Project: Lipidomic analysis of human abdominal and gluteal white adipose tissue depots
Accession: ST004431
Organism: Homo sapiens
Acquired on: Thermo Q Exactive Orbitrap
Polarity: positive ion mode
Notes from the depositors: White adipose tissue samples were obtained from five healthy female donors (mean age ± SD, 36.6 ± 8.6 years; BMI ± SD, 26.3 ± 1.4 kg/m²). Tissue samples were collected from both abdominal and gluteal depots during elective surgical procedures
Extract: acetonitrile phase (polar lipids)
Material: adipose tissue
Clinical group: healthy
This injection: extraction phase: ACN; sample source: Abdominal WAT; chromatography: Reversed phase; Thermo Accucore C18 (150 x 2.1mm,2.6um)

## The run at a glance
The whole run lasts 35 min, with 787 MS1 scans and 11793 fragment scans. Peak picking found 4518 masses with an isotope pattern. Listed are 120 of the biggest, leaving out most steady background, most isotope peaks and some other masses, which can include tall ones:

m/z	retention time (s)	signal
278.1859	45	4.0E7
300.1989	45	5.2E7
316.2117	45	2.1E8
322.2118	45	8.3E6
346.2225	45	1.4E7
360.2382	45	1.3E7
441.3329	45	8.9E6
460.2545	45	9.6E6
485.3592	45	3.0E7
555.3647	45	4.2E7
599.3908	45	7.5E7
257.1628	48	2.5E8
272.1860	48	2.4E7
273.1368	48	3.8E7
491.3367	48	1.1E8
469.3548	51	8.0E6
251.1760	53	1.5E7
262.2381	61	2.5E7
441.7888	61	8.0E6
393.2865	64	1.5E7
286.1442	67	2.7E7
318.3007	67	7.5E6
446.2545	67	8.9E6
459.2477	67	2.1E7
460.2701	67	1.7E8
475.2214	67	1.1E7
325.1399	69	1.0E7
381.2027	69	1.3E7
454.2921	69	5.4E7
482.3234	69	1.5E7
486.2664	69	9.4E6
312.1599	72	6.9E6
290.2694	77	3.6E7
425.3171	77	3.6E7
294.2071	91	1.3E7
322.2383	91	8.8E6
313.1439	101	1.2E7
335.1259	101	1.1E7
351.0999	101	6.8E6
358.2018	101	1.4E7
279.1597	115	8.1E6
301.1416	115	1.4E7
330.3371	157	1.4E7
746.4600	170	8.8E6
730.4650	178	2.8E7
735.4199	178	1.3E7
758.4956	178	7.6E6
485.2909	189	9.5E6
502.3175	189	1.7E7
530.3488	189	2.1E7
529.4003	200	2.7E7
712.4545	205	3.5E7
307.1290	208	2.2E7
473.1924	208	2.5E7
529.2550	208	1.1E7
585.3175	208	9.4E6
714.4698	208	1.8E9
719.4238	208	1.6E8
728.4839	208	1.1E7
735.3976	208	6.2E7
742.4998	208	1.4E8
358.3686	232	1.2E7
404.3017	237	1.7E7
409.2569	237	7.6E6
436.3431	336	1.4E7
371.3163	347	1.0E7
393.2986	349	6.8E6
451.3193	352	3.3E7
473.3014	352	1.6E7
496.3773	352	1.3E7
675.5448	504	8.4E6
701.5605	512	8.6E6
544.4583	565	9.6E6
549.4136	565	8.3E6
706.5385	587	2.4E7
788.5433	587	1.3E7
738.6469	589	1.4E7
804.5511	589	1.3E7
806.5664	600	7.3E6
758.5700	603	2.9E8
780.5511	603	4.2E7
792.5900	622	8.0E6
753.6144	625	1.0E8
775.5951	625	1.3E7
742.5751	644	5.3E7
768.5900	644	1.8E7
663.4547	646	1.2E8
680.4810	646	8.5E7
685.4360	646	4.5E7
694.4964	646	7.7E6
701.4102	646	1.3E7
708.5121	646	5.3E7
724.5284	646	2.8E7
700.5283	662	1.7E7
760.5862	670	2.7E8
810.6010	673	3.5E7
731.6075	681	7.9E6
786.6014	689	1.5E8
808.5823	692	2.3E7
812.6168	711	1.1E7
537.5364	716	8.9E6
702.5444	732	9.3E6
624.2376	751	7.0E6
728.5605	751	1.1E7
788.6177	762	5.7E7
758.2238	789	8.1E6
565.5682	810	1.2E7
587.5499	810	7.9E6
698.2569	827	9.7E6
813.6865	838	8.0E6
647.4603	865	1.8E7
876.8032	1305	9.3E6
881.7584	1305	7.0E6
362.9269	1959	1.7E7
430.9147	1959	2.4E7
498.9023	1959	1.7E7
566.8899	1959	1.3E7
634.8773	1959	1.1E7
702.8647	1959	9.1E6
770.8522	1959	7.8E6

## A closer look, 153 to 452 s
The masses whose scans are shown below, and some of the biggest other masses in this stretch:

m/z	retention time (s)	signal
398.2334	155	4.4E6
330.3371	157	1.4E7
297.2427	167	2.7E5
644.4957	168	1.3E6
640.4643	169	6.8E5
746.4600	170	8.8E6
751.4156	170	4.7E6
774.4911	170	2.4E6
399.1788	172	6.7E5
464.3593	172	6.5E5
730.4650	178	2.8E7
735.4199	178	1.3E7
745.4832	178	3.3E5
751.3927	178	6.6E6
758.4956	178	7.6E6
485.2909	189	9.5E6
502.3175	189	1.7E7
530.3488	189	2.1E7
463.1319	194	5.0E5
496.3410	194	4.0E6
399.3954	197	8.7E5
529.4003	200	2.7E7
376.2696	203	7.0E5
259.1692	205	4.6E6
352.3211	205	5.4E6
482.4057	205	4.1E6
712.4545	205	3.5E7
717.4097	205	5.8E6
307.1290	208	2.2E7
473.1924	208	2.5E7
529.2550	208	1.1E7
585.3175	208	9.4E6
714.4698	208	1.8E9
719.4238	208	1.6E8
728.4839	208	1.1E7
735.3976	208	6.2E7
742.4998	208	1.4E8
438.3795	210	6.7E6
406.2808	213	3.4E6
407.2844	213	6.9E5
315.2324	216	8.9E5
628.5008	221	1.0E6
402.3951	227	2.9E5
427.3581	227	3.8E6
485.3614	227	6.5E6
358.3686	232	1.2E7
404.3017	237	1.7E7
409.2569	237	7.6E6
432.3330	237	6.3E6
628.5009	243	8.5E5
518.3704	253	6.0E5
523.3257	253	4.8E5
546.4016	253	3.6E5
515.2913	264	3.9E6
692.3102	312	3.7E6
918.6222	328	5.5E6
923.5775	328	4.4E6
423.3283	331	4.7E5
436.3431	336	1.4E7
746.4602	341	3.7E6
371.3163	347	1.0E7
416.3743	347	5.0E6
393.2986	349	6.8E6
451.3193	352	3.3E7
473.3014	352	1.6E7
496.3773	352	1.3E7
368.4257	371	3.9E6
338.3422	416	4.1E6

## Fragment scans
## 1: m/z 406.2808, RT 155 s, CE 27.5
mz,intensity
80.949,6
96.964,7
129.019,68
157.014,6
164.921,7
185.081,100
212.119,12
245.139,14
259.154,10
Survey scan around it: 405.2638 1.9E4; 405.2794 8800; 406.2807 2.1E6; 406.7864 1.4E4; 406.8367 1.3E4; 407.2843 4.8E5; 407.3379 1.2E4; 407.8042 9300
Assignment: [M+NH4]+ of C20H36O7; a weak lead is CCCCCCOC(=O)C(O)(CC(=O)OCCCC)CC(=O)OCCCC or something close to it. Likely class: Carboxylic acids and derivatives.
Assigned peaks:
259.154 C13H23O5+
245.139 C12H21O5+
185.081 C9H13O4+
157.014 C6H5O5+
129.019 C5H5O4+
Possible structures for C20H36O7 [M+NH4]+ (probability):
CCCCCCOC(=O)C(O)(CC(=O)OCCCC)CC(=O)OCCCC (0.41)
CCCCCCOC(=O)CC(O)(CC(=O)OCCCC)C(=O)OCCCC (in silico) (0.07)
none of these (0.52)

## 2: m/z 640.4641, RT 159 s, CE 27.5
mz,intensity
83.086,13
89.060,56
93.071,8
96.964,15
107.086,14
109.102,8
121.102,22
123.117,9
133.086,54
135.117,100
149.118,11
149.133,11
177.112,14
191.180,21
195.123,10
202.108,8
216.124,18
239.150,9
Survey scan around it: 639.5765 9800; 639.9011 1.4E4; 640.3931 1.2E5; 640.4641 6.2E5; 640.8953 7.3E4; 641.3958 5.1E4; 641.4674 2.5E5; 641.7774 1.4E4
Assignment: Tentative composition C32H66NO11+. This spectrum alone may not be enough to confirm it.
Assigned peaks:
239.150 C10H23O6+
216.124 C10H18NO4+
202.108 C9H16NO4+
195.123 C8H19O5+
191.180 C14H23+
177.112 C8H17O4+
149.133 C11H17+
149.118 C7H17O3+
135.117 C10H15+
133.086 C6H13O3+
123.117 C9H15+
121.102 C9H13+
109.102 C8H13+
107.086 C8H11+
93.071 C7H9+
89.060 C4H9O2+
83.086 C6H11+

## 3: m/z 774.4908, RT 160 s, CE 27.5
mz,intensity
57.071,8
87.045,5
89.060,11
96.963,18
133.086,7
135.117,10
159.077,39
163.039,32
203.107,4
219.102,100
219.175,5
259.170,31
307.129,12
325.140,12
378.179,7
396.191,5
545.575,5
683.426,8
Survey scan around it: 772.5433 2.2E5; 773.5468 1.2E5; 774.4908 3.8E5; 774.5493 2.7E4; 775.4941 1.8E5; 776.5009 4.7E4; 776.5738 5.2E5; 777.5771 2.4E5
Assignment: Fragments with one fitting formula: 159.077 C6H11N2O3+, 135.117 C10H15+, 89.060 C4H9O2+.

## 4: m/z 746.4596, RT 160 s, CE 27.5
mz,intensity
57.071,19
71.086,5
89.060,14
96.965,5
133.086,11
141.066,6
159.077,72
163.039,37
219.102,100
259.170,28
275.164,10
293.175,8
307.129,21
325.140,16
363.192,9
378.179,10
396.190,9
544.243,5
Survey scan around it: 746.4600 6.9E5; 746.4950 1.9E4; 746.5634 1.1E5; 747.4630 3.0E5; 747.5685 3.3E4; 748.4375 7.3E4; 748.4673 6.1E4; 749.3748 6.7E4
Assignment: Fragments with one fitting formula: 159.077 C6H11N2O3+, 141.066 C6H9N2O2+, 133.086 C6H13O3+, 89.060 C4H9O2+. Formula candidates: C40H64N3O10+, score 0.21.

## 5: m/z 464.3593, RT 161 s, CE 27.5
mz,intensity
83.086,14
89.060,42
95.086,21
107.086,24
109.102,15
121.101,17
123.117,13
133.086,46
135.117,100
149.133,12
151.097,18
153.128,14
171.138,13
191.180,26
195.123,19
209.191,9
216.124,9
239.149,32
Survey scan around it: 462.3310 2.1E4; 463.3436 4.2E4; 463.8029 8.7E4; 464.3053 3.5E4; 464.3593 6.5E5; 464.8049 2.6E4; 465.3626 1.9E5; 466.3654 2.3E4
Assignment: Tentative composition C24H50NO7+. This spectrum alone may not be enough to confirm it.
Assigned peaks:
239.149 C10H23O6+
216.124 C10H18NO4+
209.191 C14H25O+
195.123 C8H19O5+
191.180 C14H23+
171.138 C10H19O2+
153.128 C10H17O+
151.097 C6H15O4+
149.133 C11H17+
135.117 C10H15+
123.117 C9H15+
121.101 C9H13+
109.102 C8H13+
107.086 C8H11+
95.086 C7H11+
83.086 C6H11+
Possible structures for C24H46O7 [M+NH4]+ (probability):
Tetraethylene glycol di(2-ethylhexanoate), CCCCC(CC)C(=O)OCCOCCOCCOCCOC(=O)C(CC)CCCC (0.48)
2-[2-[2-(2-octanoyloxyethoxy)ethoxy]ethoxy]ethyl octanoate, CCCCCCCC(=O)OCCOCCOCCOCCOC(=O)CCCCCCC (0.03)
none of these (0.49)

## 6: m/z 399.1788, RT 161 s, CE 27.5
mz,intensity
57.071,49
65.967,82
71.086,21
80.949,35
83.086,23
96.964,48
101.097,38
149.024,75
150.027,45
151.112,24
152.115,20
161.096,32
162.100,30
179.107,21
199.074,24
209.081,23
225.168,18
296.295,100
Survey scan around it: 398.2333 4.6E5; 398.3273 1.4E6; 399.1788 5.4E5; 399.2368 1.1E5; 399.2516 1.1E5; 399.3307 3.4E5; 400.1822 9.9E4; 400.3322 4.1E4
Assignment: Ion formula C18H32KO7+; adduct and structure open. Another ion of the same compound would help confirm this. The spectrum may be mixed.

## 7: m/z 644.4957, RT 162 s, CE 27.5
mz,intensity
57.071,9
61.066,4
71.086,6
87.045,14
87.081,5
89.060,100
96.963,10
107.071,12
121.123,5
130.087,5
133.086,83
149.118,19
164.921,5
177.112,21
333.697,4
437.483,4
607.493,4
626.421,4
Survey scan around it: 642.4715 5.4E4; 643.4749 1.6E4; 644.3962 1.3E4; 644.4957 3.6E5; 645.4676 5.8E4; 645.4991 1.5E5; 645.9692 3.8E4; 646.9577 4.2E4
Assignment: [M+NH4]+ of C32H66O11; a weak lead is CCCCCCCCCCCCOCCOCCOCCOCCOCCOCCOCCOCCOCCOCCO or something close to it. Likely class: Organooxygen compounds.
Assigned peaks:
177.112 C8H17O4+
149.118 C7H17O3+
133.086 C6H13O3+
107.071 C4H11O3+
89.060 C4H9O2+
87.081 C5H11O+
87.045 C4H7O2+
71.086 C5H11+
61.066 C3H9O+
57.071 C4H9+

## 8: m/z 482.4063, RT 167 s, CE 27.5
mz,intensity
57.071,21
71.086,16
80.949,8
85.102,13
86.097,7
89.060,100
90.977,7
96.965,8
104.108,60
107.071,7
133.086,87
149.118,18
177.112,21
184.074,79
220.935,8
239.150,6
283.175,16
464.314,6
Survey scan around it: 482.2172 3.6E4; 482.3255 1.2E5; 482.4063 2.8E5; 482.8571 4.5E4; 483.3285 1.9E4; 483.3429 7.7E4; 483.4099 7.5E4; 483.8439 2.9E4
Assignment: Fragments with one fitting formula: 149.118 C7H17O3+, 133.086 C6H13O3+, 107.071 C4H11O3+, 104.108 C5H14NO+, 89.060 C4H9O2+, 86.097 C5H12N+, 85.102 C6H13+. Commonly read as 133.086 (polyethylene glycol unit), 104.108 (choline), 89.060 (polyethylene glycol unit), though other structures fit.

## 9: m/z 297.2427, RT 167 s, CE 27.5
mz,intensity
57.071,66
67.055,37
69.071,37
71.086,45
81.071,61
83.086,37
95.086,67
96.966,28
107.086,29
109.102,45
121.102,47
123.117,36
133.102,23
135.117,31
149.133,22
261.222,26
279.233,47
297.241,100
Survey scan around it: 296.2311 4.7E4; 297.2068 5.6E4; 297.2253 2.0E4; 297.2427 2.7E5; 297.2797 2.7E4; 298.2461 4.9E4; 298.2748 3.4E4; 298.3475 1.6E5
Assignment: Mass differences fit H2O to 279.233, 2 H2O to 261.222. Fragments with one fitting formula: 149.133 C11H17+, 135.117 C10H15+, 123.117 C9H15+, 121.102 C9H13+, 109.102 C8H13+, 107.086 C8H11+, 95.086 C7H11+, 83.086 C6H11+.

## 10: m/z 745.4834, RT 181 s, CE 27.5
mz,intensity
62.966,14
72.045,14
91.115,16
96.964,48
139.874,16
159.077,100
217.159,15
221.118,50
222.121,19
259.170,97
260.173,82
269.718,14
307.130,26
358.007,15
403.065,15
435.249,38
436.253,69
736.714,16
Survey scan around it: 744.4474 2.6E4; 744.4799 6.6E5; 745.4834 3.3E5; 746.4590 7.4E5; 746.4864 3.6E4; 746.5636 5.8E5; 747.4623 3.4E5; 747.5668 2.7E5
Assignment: Fragments with one fitting formula: 159.077 C6H11N2O3+, 72.045 C3H6NO+.

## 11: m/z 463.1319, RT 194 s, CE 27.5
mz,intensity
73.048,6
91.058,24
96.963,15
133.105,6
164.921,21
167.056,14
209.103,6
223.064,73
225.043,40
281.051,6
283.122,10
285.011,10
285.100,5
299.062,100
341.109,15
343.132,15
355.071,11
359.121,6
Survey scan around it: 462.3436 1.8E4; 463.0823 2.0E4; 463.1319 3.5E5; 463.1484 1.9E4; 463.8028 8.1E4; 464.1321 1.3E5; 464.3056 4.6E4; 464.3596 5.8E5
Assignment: Likely siloxane background ion.

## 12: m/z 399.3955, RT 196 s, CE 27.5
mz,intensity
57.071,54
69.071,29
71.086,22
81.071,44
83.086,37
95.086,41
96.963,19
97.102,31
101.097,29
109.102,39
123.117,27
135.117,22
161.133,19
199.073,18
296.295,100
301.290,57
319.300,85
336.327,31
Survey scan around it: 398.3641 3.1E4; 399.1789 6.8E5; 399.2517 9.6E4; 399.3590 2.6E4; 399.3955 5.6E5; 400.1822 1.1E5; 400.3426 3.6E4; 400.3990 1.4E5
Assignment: Fragments with one fitting formula: 161.133 C12H17+, 135.117 C10H15+, 123.117 C9H15+, 109.102 C8H13+, 101.097 C6H13O+, 97.102 C7H13+, 95.086 C7H11+, 83.086 C6H11+. Formula candidates: C24H51N2O2+, score 0.47. The spectrum may be mixed.

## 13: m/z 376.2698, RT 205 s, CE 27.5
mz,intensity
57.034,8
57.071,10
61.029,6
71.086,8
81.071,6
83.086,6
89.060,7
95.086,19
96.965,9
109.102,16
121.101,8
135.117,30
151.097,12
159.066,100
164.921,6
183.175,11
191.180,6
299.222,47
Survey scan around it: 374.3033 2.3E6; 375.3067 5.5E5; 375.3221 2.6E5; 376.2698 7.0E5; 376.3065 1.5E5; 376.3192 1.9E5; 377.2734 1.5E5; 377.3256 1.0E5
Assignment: C19H38NO6+; most likely C19H34O6 as [M+NH4]+. No structure assigned. Likely class: Glycerolipids.
Assigned peaks:
299.222 C17H31O4+ (loss of C2H7NO2)
191.180 C14H23+
183.175 C12H23O+
159.066 C7H11O4+
151.097 C6H15O4+
135.117 C10H15+
121.101 C9H13+
109.102 C8H13+
95.086 C7H11+
89.060 C4H9O2+
83.086 C6H11+
81.071 C6H9+
71.086 C5H11+
61.029 C2H5O2+
57.071 C4H9+
57.034 C3H5O+

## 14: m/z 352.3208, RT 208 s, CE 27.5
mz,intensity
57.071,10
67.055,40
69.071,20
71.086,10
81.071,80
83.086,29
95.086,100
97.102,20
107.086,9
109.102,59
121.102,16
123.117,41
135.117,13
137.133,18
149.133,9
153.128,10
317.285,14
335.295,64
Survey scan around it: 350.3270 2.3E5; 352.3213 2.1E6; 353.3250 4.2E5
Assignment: Ion formula C22H42NO2+; adduct and structure open.
Assigned peaks:
335.295 C22H39O2+ (loss of NH3)
317.285 C22H37O+ (loss of H2O + NH3)
153.128 C10H17O+
149.133 C11H17+
137.133 C10H17+
135.117 C10H15+
123.117 C9H15+
121.102 C9H13+
109.102 C8H13+
107.086 C8H11+
97.102 C7H13+
95.086 C7H11+
83.086 C6H11+
81.071 C6H9+
71.086 C5H11+
69.071 C5H9+
67.055 C5H7+
57.071 C4H9+

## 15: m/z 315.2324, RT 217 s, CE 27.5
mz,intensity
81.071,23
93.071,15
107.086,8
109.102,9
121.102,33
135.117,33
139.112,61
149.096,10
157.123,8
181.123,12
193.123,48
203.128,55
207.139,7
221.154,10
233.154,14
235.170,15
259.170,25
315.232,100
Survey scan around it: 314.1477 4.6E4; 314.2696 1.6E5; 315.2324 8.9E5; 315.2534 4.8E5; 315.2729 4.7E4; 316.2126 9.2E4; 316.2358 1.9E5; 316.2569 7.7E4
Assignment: C21H31O2+; most likely C21H30O2 as [M+H]+. No structure assigned.
Assigned peaks:
315.232 C21H31O2+ precursor
259.170 C17H23O2+ (loss of C4H8)
235.170 C15H23O2+ (loss of C6H8)
233.154 C15H21O2+ (loss of C6H10)
221.154 C14H21O2+ (loss of C7H10)
207.139 C13H19O2+
193.123 C12H17O2+
181.123 C11H17O2+
157.123 C9H17O2+
149.096 C10H13O+
139.112 C9H15O+
135.117 C10H15+
121.102 C9H13+
109.102 C8H13+
107.086 C8H11+
93.071 C7H9+
81.071 C6H9+
Possible structures for C21H30O2 [M+H]+ (probability):
delta9-Tetrahydrocannabinol, CCCCCc1cc(O)c2c(c1)OC(C)(C)C1CCC(C)=CC21 (0.19)
Cannabidiol, C=C(C)C1CCC(C)=CC1c1c(O)cc(CCCCC)cc1O (0.09)
none of these (0.72)

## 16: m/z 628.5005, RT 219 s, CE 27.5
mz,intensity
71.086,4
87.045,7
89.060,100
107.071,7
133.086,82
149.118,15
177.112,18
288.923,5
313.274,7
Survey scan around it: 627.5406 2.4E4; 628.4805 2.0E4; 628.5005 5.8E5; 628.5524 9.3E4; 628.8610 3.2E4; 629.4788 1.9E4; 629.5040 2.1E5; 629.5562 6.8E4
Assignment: C32H70NO10+; most likely C32H66O10 as [M+NH4]+. No structure assigned. Likely class: Organooxygen compounds.
Assigned peaks:
313.274 C19H37O3+
177.112 C8H17O4+
149.118 C7H17O3+
133.086 C6H13O3+
107.071 C4H11O3+
89.060 C4H9O2+
87.045 C4H7O2+
71.086 C5H11+
Possible structures for C32H66O10 [M+NH4]+ (probability):
CCCCCCCCCCCCCCOCCOCCOCCOCCOCCOCCOCCOCCOCCO (0.46)
none of these (0.54)

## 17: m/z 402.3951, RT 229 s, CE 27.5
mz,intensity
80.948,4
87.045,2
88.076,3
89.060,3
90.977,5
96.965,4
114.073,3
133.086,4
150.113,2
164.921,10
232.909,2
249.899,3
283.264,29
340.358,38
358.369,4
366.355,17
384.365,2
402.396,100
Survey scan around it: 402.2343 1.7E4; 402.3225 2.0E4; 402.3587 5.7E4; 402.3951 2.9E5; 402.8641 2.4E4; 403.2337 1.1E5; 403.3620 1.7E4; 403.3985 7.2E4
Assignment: Tentative composition C24H52NO3+.

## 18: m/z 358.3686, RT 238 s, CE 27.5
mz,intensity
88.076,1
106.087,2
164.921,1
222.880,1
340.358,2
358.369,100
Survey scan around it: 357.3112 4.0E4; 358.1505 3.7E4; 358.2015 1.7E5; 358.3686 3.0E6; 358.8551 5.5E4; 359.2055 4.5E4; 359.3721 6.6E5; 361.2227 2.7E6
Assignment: Ion formula C22H48NO2+; adduct and structure open.
Assigned peaks:
358.369 C22H48NO2+ precursor
340.358 C22H46NO+ (loss of H2O)
106.087 C4H12NO2+
88.076 C4H10NO+

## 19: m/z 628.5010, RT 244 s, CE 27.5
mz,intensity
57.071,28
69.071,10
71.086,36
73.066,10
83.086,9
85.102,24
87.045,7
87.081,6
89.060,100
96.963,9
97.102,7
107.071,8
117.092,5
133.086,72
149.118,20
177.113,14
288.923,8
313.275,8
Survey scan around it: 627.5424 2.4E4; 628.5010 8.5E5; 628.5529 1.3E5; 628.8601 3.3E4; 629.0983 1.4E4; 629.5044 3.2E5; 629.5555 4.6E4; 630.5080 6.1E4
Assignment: C32H70NO10+; most likely C32H66O10 as [M+NH4]+. No structure assigned. Likely class: Organooxygen compounds.
Assigned peaks:
313.275 C19H37O3+
177.113 C8H17O4+
149.118 C7H17O3+
133.086 C6H13O3+
117.092 C6H13O2+
107.071 C4H11O3+
97.102 C7H13+
89.060 C4H9O2+
87.081 C5H11O+
87.045 C4H7O2+
85.102 C6H13+
83.086 C6H11+
73.066 C4H9O+
71.086 C5H11+
69.071 C5H9+
57.071 C4H9+
Possible structures for C32H66O10 [M+NH4]+ (probability):
CCCCCCCCCCCCCCOCCOCCOCCOCCOCCOCCOCCOCCOCCO (0.50)
none of these (0.50)

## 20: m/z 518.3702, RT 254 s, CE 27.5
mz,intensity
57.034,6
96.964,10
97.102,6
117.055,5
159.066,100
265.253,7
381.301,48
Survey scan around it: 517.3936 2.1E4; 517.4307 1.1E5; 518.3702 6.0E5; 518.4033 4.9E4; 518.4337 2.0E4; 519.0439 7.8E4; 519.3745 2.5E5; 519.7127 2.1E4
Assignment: C27H52NO8+; most likely C27H48O8 as [M+NH4]+. No structure assigned.
Assigned peaks:
381.301 C23H41O4+
265.253 C18H33O+
159.066 C7H11O4+
117.055 C5H9O3+
97.102 C7H13+
57.034 C3H5O+
Possible structures for C27H48O8 [M+NH4]+ (probability):
2,3-diacetyloxypropyl 12-acetyloxyoctadecanoate, CCCCCCC(CCCCCCCCCCC(=O)OCC(COC(C)=O)OC(C)=O)OC(C)=O (0.45)
1,3-diacetyloxypropan-2-yl 12-acetyloxyoctadecanoate, CCCCCCC(CCCCCCCCCCC(=O)OC(COC(C)=O)COC(C)=O)OC(C)=O (0.07)
CCCCCCCC(CCCCCCCCCC(=O)OCC(COC(C)=O)OC(C)=O)OC(C)=O (0.06)
2,3-diacetyloxypropyl 9-acetyloxyoctadecanoate, CCCCCCCCCC(CCCCCCCC(=O)OCC(COC(C)=O)OC(C)=O)OC(C)=O (0.04)
1,3-diacetyloxypropan-2-yl 10-acetyloxyoctadecanoate, CCCCCCCCC(CCCCCCCCC(=O)OC(COC(C)=O)COC(C)=O)OC(C)=O (0.03)
none of these (0.35)

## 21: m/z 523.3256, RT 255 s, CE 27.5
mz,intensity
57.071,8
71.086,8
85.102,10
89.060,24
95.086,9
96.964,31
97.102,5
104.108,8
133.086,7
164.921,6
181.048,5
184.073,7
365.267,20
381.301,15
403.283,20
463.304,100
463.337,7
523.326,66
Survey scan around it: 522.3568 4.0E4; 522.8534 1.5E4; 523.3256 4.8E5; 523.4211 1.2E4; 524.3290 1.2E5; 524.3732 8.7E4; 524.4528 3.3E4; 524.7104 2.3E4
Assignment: Appears at about the same time as scan 20, and the two masses fit one molecule, C27H48O8, as [M+NH4]+ there and [M+Na]+ here. The ion is then C27H48NaO8+.
Assigned peaks:
523.326 C27H48NaO8+ precursor
463.304 C25H44NaO6+ (loss of C2H4O2)
403.283 C23H40NaO4+
381.301 C23H41O4+
365.267 C20H38NaO4+
181.048 C7H10NaO4+
97.102 C7H13+
95.086 C7H11+
85.102 C6H13+
71.086 C5H11+
57.071 C4H9+
Possible structures for C27H48O8 [M+Na]+ (probability):
2,3-diacetyloxypropyl 12-acetyloxyoctadecanoate, CCCCCCC(CCCCCCCCCCC(=O)OCC(COC(C)=O)OC(C)=O)OC(C)=O (0.19)
1,3-diacetyloxypropan-2-yl 10-acetyloxyoctadecanoate, CCCCCCCCC(CCCCCCCCC(=O)OC(COC(C)=O)COC(C)=O)OC(C)=O (0.04)
CCCCCCCC(CCCCCCCCCC(=O)OCC(COC(C)=O)OC(C)=O)OC(C)=O (0.04)
1,3-diacetyloxypropan-2-yl 12-acetyloxyoctadecanoate, CCCCCCC(CCCCCCCCCCC(=O)OC(COC(C)=O)COC(C)=O)OC(C)=O (0.04)
1,3-diacetyloxypropan-2-yl 9-acetyloxyoctadecanoate, CCCCCCCCCC(CCCCCCCC(=O)OC(COC(C)=O)COC(C)=O)OC(C)=O (0.04)
none of these (0.65)

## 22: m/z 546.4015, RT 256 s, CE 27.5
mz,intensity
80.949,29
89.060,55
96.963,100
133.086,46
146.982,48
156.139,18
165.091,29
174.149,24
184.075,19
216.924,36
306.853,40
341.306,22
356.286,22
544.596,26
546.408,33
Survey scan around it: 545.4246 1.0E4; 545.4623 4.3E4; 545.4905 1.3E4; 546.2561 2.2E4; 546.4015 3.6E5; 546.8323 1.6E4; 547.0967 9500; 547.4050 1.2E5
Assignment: Tentative composition C29H56NO8+. This spectrum alone may not be enough to confirm it. Much of the strong signal is not assigned to this ion.

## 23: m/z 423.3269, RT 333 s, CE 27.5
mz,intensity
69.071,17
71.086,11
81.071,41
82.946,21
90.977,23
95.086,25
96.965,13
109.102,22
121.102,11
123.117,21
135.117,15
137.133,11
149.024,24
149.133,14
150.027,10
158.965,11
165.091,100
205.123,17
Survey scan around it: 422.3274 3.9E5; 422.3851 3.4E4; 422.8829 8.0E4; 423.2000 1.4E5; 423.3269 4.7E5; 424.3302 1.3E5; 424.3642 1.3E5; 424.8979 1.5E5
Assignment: Ion formula C29H43O2+; adduct and structure open. Likely class: Prenol lipids.
Assigned peaks:
205.123 C13H17O2+
165.091 C10H13O2+
149.133 C11H17+
137.133 C10H17+
135.117 C10H15+
123.117 C9H15+
121.102 C9H13+
109.102 C8H13+
95.086 C7H11+
81.071 C6H9+
71.086 C5H11+
69.071 C5H9+

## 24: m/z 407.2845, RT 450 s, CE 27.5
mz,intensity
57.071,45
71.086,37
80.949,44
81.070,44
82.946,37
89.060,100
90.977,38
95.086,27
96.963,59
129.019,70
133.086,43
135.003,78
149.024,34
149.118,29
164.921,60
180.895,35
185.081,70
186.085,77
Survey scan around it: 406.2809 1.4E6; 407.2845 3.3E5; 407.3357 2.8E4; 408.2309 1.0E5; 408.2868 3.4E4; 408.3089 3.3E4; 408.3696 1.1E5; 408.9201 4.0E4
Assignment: [M+NH4]+ of C20H36O7; a weak lead is CCCCCCOC(=O)C(O)(CC(=O)OCCCC)CC(=O)OCCCC or something close to it. Likely class: Carboxylic acids and derivatives. The selected precursor is its M+1 isotope peak.

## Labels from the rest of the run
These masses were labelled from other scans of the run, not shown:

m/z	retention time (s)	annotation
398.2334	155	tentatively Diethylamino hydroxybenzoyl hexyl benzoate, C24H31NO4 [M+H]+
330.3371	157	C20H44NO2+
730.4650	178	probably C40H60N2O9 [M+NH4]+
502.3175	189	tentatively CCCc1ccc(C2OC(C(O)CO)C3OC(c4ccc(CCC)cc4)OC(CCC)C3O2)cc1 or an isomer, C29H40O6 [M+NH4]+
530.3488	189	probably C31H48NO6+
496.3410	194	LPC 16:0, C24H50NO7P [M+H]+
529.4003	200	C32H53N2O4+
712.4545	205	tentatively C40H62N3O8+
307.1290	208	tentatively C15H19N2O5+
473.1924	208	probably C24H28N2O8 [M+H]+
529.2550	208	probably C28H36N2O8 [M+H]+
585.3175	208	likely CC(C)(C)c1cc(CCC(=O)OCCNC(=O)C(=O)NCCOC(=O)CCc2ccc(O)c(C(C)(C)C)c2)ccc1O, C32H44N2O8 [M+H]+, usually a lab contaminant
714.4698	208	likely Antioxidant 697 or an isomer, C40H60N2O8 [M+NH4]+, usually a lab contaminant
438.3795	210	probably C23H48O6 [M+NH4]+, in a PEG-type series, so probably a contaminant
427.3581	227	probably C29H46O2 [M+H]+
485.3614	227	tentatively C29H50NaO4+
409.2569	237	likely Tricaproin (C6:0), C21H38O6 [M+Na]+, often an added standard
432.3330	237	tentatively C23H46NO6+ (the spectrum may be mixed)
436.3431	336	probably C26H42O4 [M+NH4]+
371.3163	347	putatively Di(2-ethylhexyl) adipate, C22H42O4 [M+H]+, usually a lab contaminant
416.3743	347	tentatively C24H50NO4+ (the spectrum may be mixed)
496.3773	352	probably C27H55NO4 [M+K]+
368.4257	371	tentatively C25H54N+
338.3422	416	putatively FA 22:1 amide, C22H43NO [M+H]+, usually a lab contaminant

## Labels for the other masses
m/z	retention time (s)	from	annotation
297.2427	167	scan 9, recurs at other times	unknown (perhaps background, or a peak's tail)
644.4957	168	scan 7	tentatively CCCCCCCCCCCCOCCOCCOCCOCCOCCOCCOCCOCCOCCOCCO or an isomer, C32H66O11 [M+NH4]+, usually a lab contaminant
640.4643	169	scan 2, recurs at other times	tentatively C32H66NO11+ (perhaps background, or a peak's tail)
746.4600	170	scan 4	unknown
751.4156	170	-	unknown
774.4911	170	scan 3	unknown
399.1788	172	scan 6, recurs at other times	probably C18H32KO7+ (the spectrum may be mixed) (perhaps background, or a peak's tail)
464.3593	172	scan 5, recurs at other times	tentatively C24H50NO7+ (perhaps background, or a peak's tail)
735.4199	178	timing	probably [M+Na]+ of the molecule that gives 730.4650 (C40H60N2O9)
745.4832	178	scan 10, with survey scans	probably an isotope peak of 744.4797
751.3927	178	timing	probably [M+K]+ of the molecule that gives 730.4650 (C40H60N2O9)
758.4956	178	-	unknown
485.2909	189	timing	probably [M+H]+ of the molecule that gives 502.3175 (C29H40O6)
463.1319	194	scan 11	probably a siloxane background ion
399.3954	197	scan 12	unknown
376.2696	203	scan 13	probably C19H34O6 [M+NH4]+
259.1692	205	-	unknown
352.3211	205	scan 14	C22H42NO2+
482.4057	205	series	likely an ethoxylated polymer, in a series with steps of C2H4O
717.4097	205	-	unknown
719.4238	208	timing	probably [M+Na]+ of the molecule that gives 714.4698 (likely Antioxidant 697 or an isomer), usually a lab contaminant
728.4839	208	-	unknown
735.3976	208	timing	probably [M+K]+ of the molecule that gives 714.4698 (likely Antioxidant 697 or an isomer), usually a lab contaminant
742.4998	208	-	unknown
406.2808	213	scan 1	tentatively CCCCCCOC(=O)C(O)(CC(=O)OCCCC)CC(=O)OCCCC or an isomer, C20H36O7 [M+NH4]+, usually a lab contaminant
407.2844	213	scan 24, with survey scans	probably an isotope peak of 406.2808
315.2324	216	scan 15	probably C21H30O2 [M+H]+
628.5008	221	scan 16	probably C32H66O10 [M+NH4]+, in a PEG-type series, so probably a contaminant
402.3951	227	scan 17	tentatively C24H52NO3+
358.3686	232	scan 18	C22H48NO2+
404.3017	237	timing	probably [M+NH4]+ of the molecule that gives 409.2569 (likely Tricaproin (C6:0)), often an added standard
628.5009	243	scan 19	probably C32H66O10 [M+NH4]+, in a PEG-type series, so probably a contaminant
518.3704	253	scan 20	probably C27H48O8 [M+NH4]+
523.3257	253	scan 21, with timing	probably [M+Na]+ of the molecule that gives 518.3704 (C27H48O8)
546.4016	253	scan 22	tentatively C29H56NO8+ (the spectrum may be mixed)
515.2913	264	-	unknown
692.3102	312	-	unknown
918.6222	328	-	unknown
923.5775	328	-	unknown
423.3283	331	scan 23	C29H43O2+
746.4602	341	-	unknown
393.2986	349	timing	probably [M+Na]+ of the molecule that gives 371.3163 (putatively Di(2-ethylhexyl) adipate), usually a lab contaminant
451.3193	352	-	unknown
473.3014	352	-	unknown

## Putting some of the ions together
- At 178 s, 3 masses probably come from one molecule, C40H60N2O9: 730.4650 [M+NH4]+, 735.4199 [M+Na]+ and 751.3927 [M+K]+.
- At 189 s, 2 masses probably come from one molecule, tentatively CCCc1ccc(C2OC(C(O)CO)C3OC(c4ccc(CCC)cc4)OC(CCC)C3O2)cc1 or an isomer (C29H40O6): 502.3175 [M+NH4]+ and 485.2909 [M+H]+.
- At 208 s, 3 masses probably come from one molecule, likely Antioxidant 697 or an isomer (C40H60N2O8), usually a lab contaminant: 714.4698 [M+NH4]+, 719.4238 [M+Na]+ and 735.3976 [M+K]+.
- At 237 s, 2 masses probably come from one molecule, likely Tricaproin (C6:0) (C21H38O6), often an added standard: 409.2569 [M+Na]+ and 404.3017 [M+NH4]+.
- At 253 s, 2 masses probably come from one molecule, C27H48O8: 518.3704 [M+NH4]+ and 523.3257 [M+Na]+.
- At 347 s, 2 masses probably come from one molecule, putatively Di(2-ethylhexyl) adipate (C22H42O4), usually a lab contaminant: 371.3163 [M+H]+ and 393.2986 [M+Na]+.